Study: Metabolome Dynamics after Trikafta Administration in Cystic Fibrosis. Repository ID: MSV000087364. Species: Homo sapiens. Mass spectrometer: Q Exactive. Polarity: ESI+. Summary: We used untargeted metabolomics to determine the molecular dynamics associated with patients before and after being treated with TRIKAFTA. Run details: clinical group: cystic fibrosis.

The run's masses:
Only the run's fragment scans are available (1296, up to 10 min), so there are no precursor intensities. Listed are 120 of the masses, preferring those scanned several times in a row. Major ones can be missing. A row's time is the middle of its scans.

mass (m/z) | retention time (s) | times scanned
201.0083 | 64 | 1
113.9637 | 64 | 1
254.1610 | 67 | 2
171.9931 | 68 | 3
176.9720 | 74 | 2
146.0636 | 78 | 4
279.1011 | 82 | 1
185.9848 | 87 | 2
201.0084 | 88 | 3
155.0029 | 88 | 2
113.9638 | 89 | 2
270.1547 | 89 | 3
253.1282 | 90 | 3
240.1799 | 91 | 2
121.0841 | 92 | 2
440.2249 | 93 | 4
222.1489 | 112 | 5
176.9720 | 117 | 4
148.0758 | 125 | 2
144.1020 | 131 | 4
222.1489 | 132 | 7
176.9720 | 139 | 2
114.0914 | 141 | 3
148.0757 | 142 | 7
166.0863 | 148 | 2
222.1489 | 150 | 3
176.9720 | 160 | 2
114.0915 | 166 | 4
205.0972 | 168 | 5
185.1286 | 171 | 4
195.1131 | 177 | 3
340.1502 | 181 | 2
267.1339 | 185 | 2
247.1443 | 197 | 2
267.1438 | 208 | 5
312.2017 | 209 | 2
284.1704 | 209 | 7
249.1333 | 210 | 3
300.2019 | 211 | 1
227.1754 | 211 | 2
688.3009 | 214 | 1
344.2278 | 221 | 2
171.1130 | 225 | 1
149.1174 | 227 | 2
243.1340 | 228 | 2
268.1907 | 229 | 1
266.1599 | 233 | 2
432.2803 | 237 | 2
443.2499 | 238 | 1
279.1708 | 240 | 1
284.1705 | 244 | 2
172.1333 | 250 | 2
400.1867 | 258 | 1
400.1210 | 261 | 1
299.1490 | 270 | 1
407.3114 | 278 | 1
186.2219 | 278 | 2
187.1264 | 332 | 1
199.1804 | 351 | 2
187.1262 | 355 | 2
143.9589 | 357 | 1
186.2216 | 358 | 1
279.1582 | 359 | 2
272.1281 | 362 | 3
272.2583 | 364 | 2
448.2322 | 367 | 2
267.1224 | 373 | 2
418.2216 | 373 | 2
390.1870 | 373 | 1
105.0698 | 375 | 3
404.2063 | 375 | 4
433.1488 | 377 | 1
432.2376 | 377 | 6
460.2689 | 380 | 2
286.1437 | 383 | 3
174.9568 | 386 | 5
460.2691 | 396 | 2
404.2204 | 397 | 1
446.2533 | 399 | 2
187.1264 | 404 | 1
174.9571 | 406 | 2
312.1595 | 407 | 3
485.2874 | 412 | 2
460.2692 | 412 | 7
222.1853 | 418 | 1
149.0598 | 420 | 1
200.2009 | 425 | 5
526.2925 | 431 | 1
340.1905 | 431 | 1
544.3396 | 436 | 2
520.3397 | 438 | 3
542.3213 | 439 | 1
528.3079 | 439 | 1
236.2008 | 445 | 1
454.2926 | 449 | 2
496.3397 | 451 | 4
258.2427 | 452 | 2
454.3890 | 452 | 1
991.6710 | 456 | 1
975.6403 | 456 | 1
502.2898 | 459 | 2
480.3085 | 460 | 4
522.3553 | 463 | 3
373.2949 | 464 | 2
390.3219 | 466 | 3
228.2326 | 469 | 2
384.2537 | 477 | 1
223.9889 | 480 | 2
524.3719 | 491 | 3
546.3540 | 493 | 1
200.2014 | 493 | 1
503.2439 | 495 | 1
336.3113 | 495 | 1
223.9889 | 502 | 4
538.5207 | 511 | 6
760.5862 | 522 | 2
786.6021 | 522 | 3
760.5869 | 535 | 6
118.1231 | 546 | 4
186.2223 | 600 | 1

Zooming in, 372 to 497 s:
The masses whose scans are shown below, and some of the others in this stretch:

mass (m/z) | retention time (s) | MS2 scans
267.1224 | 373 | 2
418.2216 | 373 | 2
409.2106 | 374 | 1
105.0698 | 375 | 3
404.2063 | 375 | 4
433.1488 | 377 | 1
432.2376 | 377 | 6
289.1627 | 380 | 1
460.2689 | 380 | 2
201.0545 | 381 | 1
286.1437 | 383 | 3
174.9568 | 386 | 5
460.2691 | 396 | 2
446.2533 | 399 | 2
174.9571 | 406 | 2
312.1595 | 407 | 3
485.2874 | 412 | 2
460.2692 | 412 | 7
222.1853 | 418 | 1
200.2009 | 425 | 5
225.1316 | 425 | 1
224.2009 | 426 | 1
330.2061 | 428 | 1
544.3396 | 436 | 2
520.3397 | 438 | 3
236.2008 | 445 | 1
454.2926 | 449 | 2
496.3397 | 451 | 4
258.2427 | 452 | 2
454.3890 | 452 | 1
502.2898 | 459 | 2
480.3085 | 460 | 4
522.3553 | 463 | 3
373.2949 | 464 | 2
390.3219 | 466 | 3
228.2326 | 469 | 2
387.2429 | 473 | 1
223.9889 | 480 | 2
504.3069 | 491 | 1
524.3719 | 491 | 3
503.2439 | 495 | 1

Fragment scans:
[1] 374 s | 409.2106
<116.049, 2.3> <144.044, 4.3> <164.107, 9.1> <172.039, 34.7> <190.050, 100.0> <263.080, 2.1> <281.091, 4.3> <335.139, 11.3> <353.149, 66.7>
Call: Ranked ion formulas (unconfirmed): C24H29N2O4+ 0.10. Losses from the precursor: C4H8 to 353.149. Low-mass fragments fit 164.107 C10H14NO+.

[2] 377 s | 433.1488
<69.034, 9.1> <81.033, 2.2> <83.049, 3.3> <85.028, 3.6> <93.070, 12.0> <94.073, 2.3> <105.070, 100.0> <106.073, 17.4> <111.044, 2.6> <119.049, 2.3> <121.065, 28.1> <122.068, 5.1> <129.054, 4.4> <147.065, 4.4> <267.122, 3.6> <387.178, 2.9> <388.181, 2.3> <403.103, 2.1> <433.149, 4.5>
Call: Low-mass fragments fit 121.065 C8H9O+, 105.070 C8H9+, 93.070 C7H9+, 69.034 C4H5O+.

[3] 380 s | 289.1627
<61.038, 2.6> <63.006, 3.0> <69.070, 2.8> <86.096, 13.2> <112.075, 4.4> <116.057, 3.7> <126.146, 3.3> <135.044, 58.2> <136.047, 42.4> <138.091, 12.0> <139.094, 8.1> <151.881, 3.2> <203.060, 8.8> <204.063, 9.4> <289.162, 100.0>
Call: Low-mass fragments fit 138.091 C8H12NO+, 112.075 C6H10NO+, 86.096 C5H12N+.

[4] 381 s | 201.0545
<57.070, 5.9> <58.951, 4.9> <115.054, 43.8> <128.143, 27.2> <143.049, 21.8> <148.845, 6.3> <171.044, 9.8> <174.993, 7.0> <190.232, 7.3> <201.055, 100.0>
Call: Tentatively Piperic Acid, O=C(O)C=CC=Cc1ccc2c(c1)OCO2 (C12H10O4, [M+H-H2O]+). Estimated probability 0.57.
Structure candidates for C12H10O4 [M+H-H2O]+, most likely first:
  Piperic Acid, O=C(O)C=CC=Cc1ccc2c(c1)OCO2 (57%)
  [5-(1,3-benzodioxol-5-yl)furan-2-yl]methanol, OCc1ccc(-c2ccc3c(c2)OCO3)o1 (7%)
  7,8-dihydrobenzo[f][1,3]benzodioxole-6-carboxylic acid, O=C(O)C1=Cc2cc3c(cc2CC1)OCO3 (3%)
  none of these (33%)
Peak assignments:
  201.055: C12H9O3+ (precursor)
  171.044: C11H7O2+ loss of CH2O
  143.049: C10H7O+ loss of C2H2O2
  115.054: C9H7+ loss of C3H2O3

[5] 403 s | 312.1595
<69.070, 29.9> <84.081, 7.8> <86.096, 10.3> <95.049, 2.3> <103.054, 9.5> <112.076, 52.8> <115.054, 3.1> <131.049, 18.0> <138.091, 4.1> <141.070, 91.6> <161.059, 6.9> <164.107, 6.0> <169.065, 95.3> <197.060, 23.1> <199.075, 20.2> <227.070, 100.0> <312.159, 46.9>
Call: [M+H]+ of C19H21NO3, probably Piperettine, O=C(C=CC=CC=Cc1ccc2c(c1)OCO2)N1CCCCC1. Estimated probability 0.71.
Structure candidates for C19H21NO3 [M+H]+, most likely first:
  Piperettine, O=C(C=CC=CC=Cc1ccc2c(c1)OCO2)N1CCCCC1 (71%)
  none of these (29%)
Peak assignments:
  312.159: C19H22NO3+ (precursor)
  227.070: C14H11O3+ (*C(=O)C=CC=CC=Cc1ccc2c(c1)OCO2)
  199.075: C13H11O2+ (*C=CC=CC=Cc1ccc2c(c1)OCO2)
  197.060: C13H9O2+
  169.065: C12H9O+
  164.107: C10H14NO+ (*C=CC=CC(=O)N1CCCCC1)
  161.059: C10H9O2+
  141.070: C11H9+
  138.091: C8H12NO+ (*C=CC(=O)N1CCCCC1)
  131.049: C9H7O+
  112.076: C6H10NO+ (*C(=O)N1CCCCC1)
  103.054: C8H7+
  86.096: C5H12N+ (*N1CCCCC1)
  84.081: C5H10N+ tetrahydropyridinium (piperidine type)
  69.070: C5H9+

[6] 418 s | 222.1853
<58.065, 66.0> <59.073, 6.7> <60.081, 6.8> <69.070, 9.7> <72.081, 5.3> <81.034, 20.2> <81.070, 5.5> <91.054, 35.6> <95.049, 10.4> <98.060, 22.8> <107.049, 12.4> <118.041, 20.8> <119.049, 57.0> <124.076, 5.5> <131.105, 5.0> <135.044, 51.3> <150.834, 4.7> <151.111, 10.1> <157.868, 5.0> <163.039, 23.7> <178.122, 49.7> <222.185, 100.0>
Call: Likely the lipid FA 10:2 amide of pyrrolidine (C14H23NO, [M+H]+). Estimated probability 0.82.
Peak assignments:
  222.185: C14H24NO+ (precursor)
  178.122: C11H16NO+ loss of C3H8
  124.076: C7H10NO+ loss of C7H14
  119.049: C8H7O+
  107.049: C7H7O+
  98.060: C5H8NO+
  95.049: C6H7O+
  91.054: C7H7+
  81.070: C6H9+
  81.034: C5H5O+
  72.081: C4H10N+
  69.070: C5H9+
  60.081: C3H10N+
  58.065: C3H8N+

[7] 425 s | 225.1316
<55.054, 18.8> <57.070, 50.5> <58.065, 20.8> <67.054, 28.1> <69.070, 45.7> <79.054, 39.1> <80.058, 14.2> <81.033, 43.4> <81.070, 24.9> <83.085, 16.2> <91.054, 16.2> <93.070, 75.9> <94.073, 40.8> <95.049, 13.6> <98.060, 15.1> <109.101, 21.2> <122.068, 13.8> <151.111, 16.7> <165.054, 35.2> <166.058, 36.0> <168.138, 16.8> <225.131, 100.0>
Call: Losses from the precursor: C3H9N to 166.058. Low-mass fragments fit 109.101 C8H13+, 98.060 C5H8NO+, 95.049 C6H7O+, 93.070 C7H9+, 91.054 C7H7+, 83.085 C6H11+, 81.070 C6H9+, 81.033 C5H5O+, 79.054 C6H7+, 69.070 C5H9+, 67.054 C5H7+, 58.065 C3H8N+, 57.070 C4H9+, 55.054 C4H7+.

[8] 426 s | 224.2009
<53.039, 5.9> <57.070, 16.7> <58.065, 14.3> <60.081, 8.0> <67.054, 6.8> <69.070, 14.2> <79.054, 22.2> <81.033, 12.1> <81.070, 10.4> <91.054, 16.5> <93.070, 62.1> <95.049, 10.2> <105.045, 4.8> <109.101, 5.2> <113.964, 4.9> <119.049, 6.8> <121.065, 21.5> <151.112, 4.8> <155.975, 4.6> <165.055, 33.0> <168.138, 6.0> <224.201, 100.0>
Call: A weak lead: FA 10:2 amide of isobutylamine, C14H25NO, [M+H]+. Estimated probability 0.59.
Peak assignments:
  224.201: C14H26NO+ (precursor)
  168.138: C10H18NO+ loss of C4H8
  151.112: C10H15O+ loss of C4H11N
  121.065: C8H9O+
  109.101: C8H13+
  95.049: C6H7O+
  93.070: C7H9+
  91.054: C7H7+
  81.070: C6H9+
  81.033: C5H5O+
  79.054: C6H7+
  69.070: C5H9+
  67.054: C5H7+
  60.081: C3H10N+
  58.065: C3H8N+
  57.070: C4H9+
  53.039: C4H5+

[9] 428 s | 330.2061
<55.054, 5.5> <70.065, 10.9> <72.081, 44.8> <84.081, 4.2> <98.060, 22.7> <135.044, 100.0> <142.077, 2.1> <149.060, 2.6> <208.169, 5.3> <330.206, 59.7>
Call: Tentatively Piperamide-C9:1, O=C(CCCCCCC=Cc1ccc2c(c1)OCO2)N1CCCC1 (C20H27NO3, [M+H]+). Estimated probability 0.65. Class: Benzodioxoles.
Structure candidates for C20H27NO3 [M+H]+, most likely first:
  Piperamide-C9:1, O=C(CCCCCCC=Cc1ccc2c(c1)OCO2)N1CCCC1 (65%)
  none of these (35%)
Peak assignments:
  330.206: C20H28NO3+ (precursor)
  208.169: C13H22NO+
  135.044: C8H7O2+
  98.060: C5H8NO+
  84.081: C5H10N+
  72.081: C4H10N+
  70.065: C4H8N+
  55.054: C4H7+

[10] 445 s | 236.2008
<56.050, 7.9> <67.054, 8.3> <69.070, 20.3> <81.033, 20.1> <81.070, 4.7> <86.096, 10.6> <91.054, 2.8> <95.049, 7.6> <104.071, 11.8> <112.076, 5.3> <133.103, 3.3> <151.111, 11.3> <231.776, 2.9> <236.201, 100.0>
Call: Likely the lipid FA 10:2 amide of piperidine (C15H25NO, [M+H]+). Estimated probability 0.80.
Peak assignments:
  236.201: C15H26NO+ (precursor)
  151.111: C10H15O+ loss of C5H11N
  112.076: C6H10NO+
  95.049: C6H7O+
  91.054: C7H7+
  86.096: C5H12N+
  81.070: C6H9+
  81.033: C5H5O+
  69.070: C5H9+
  67.054: C5H7+
  56.050: C3H6N+

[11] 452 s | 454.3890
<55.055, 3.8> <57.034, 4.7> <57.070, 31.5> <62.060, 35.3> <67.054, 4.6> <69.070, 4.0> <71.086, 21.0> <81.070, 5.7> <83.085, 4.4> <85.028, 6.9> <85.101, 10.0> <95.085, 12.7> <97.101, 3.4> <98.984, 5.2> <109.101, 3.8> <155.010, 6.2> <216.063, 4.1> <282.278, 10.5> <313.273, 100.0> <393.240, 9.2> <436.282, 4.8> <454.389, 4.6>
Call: The ion is C27H52NO4+. Estimated probability 0.98. Class: Fatty Acyls. This scan alone may not settle the call.
Peak assignments:
  454.389: C27H52NO4+ (precursor)
  313.273: C19H37O3+
  95.085: C7H11+
  85.101: C6H13+
  85.028: C4H5O2+
  83.085: C6H11+
  81.070: C6H9+
  71.086: C5H11+
  67.054: C5H7+
  62.060: C2H8NO+
  57.070: C4H9+
  57.034: C3H5O+

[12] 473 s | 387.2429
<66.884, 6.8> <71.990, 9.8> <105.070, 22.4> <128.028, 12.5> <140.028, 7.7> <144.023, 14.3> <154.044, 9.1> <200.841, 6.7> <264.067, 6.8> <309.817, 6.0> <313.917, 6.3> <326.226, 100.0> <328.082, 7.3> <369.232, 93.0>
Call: Ranked ion formulas (unconfirmed): C18H35N4O3S+ 0.76. Top candidate: [M+H]+ of C18H34N4O3S. Under C18H35N4O3S+: assigned product ions: 369.232 C18H33N4O2S+, 326.226 C17H32N3OS+, 154.044 C6H8N3S+, 144.023 C4H6N3OS+, 140.028 C5H6N3S+, 128.028 C4H6N3S+, 105.070 C8H9+, 71.990 C2H2NS+. Losses from the precursor: H2O to 369.232.

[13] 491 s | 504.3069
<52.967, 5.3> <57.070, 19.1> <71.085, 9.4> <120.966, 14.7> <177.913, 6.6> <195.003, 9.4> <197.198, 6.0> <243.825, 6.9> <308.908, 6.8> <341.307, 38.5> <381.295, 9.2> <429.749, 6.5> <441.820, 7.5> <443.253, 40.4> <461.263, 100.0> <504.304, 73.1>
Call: A weak lead: LPE 18:0, C23H48NO7P, [M+Na]+. This scan alone may not settle the call. Estimated probability 0.65.
Peak assignments:
  504.304: C23H48NNaO7P+ (precursor)
  461.263: C21H43NaO7P+ loss of C2H5N
  443.253: C21H41NaO6P+ loss of C2H7NO
  195.003: C3H9NaO6P+
  71.085: C5H11+
  57.070: C4H9+

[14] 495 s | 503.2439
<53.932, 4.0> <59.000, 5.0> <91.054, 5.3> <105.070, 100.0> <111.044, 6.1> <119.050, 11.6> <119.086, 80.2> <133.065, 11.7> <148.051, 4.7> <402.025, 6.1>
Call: Low-mass fragments fit 119.086 C9H11+, 111.044 C6H7O2+, 105.070 C8H9+, 91.054 C7H7+.

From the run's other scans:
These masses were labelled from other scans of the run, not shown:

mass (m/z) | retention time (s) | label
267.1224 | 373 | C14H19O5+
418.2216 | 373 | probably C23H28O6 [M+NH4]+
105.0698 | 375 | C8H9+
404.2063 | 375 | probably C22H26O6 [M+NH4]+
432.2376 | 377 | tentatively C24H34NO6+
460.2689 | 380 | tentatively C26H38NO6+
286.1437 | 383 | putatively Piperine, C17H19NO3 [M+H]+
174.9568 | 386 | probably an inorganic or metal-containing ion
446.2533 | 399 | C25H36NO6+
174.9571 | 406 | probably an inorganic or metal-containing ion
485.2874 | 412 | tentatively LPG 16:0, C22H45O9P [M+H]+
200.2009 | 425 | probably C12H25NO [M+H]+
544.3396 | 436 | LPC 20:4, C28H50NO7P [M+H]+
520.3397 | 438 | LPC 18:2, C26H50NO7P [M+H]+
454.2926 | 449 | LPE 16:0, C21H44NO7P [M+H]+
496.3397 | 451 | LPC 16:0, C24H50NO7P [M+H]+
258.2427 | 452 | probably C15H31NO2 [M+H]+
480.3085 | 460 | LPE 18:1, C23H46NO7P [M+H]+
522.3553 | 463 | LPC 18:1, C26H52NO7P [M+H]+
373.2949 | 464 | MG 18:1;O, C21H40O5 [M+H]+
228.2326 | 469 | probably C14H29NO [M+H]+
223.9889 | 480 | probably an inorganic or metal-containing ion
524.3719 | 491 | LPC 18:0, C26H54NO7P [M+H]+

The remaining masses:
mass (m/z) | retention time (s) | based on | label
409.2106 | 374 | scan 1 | unknown
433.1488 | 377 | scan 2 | unknown
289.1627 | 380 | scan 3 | unknown
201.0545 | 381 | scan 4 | tentatively Piperic Acid, C12H10O4 [M+H-H2O]+
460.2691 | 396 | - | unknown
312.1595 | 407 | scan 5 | likely Piperettine, C19H21NO3 [M+H]+
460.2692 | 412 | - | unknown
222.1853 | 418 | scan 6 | likely FA 10:2 amide of pyrrolidine, C14H23NO [M+H]+
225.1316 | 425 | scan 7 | unknown
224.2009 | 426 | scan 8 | tentatively FA 10:2 amide of isobutylamine, C14H25NO [M+H]+
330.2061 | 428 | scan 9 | tentatively Piperamide-C9:1, C20H27NO3 [M+H]+
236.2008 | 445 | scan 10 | likely FA 10:2 amide of piperidine, C15H25NO [M+H]+
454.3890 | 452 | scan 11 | probably C27H52NO4+
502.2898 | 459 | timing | probably [M+Na]+ of the molecule that gives 480.3085 (LPE 18:1)
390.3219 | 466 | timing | probably [M+NH4]+ of the molecule that gives 373.2949 (MG 18:1;O)
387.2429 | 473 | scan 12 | unknown
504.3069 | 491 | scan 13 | tentatively LPE 18:0, C23H48NO7P [M+Na]+
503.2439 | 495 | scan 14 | unknown

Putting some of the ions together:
- At 460 s, 2 masses probably come from one molecule, LPE 18:1 (C23H46NO7P): 480.3085 [M+H]+ and 502.2898 [M+Na]+.
- At 464 s, 2 masses probably come from one molecule, MG 18:1;O (C21H40O5): 373.2949 [M+H]+ and 390.3219 [M+NH4]+.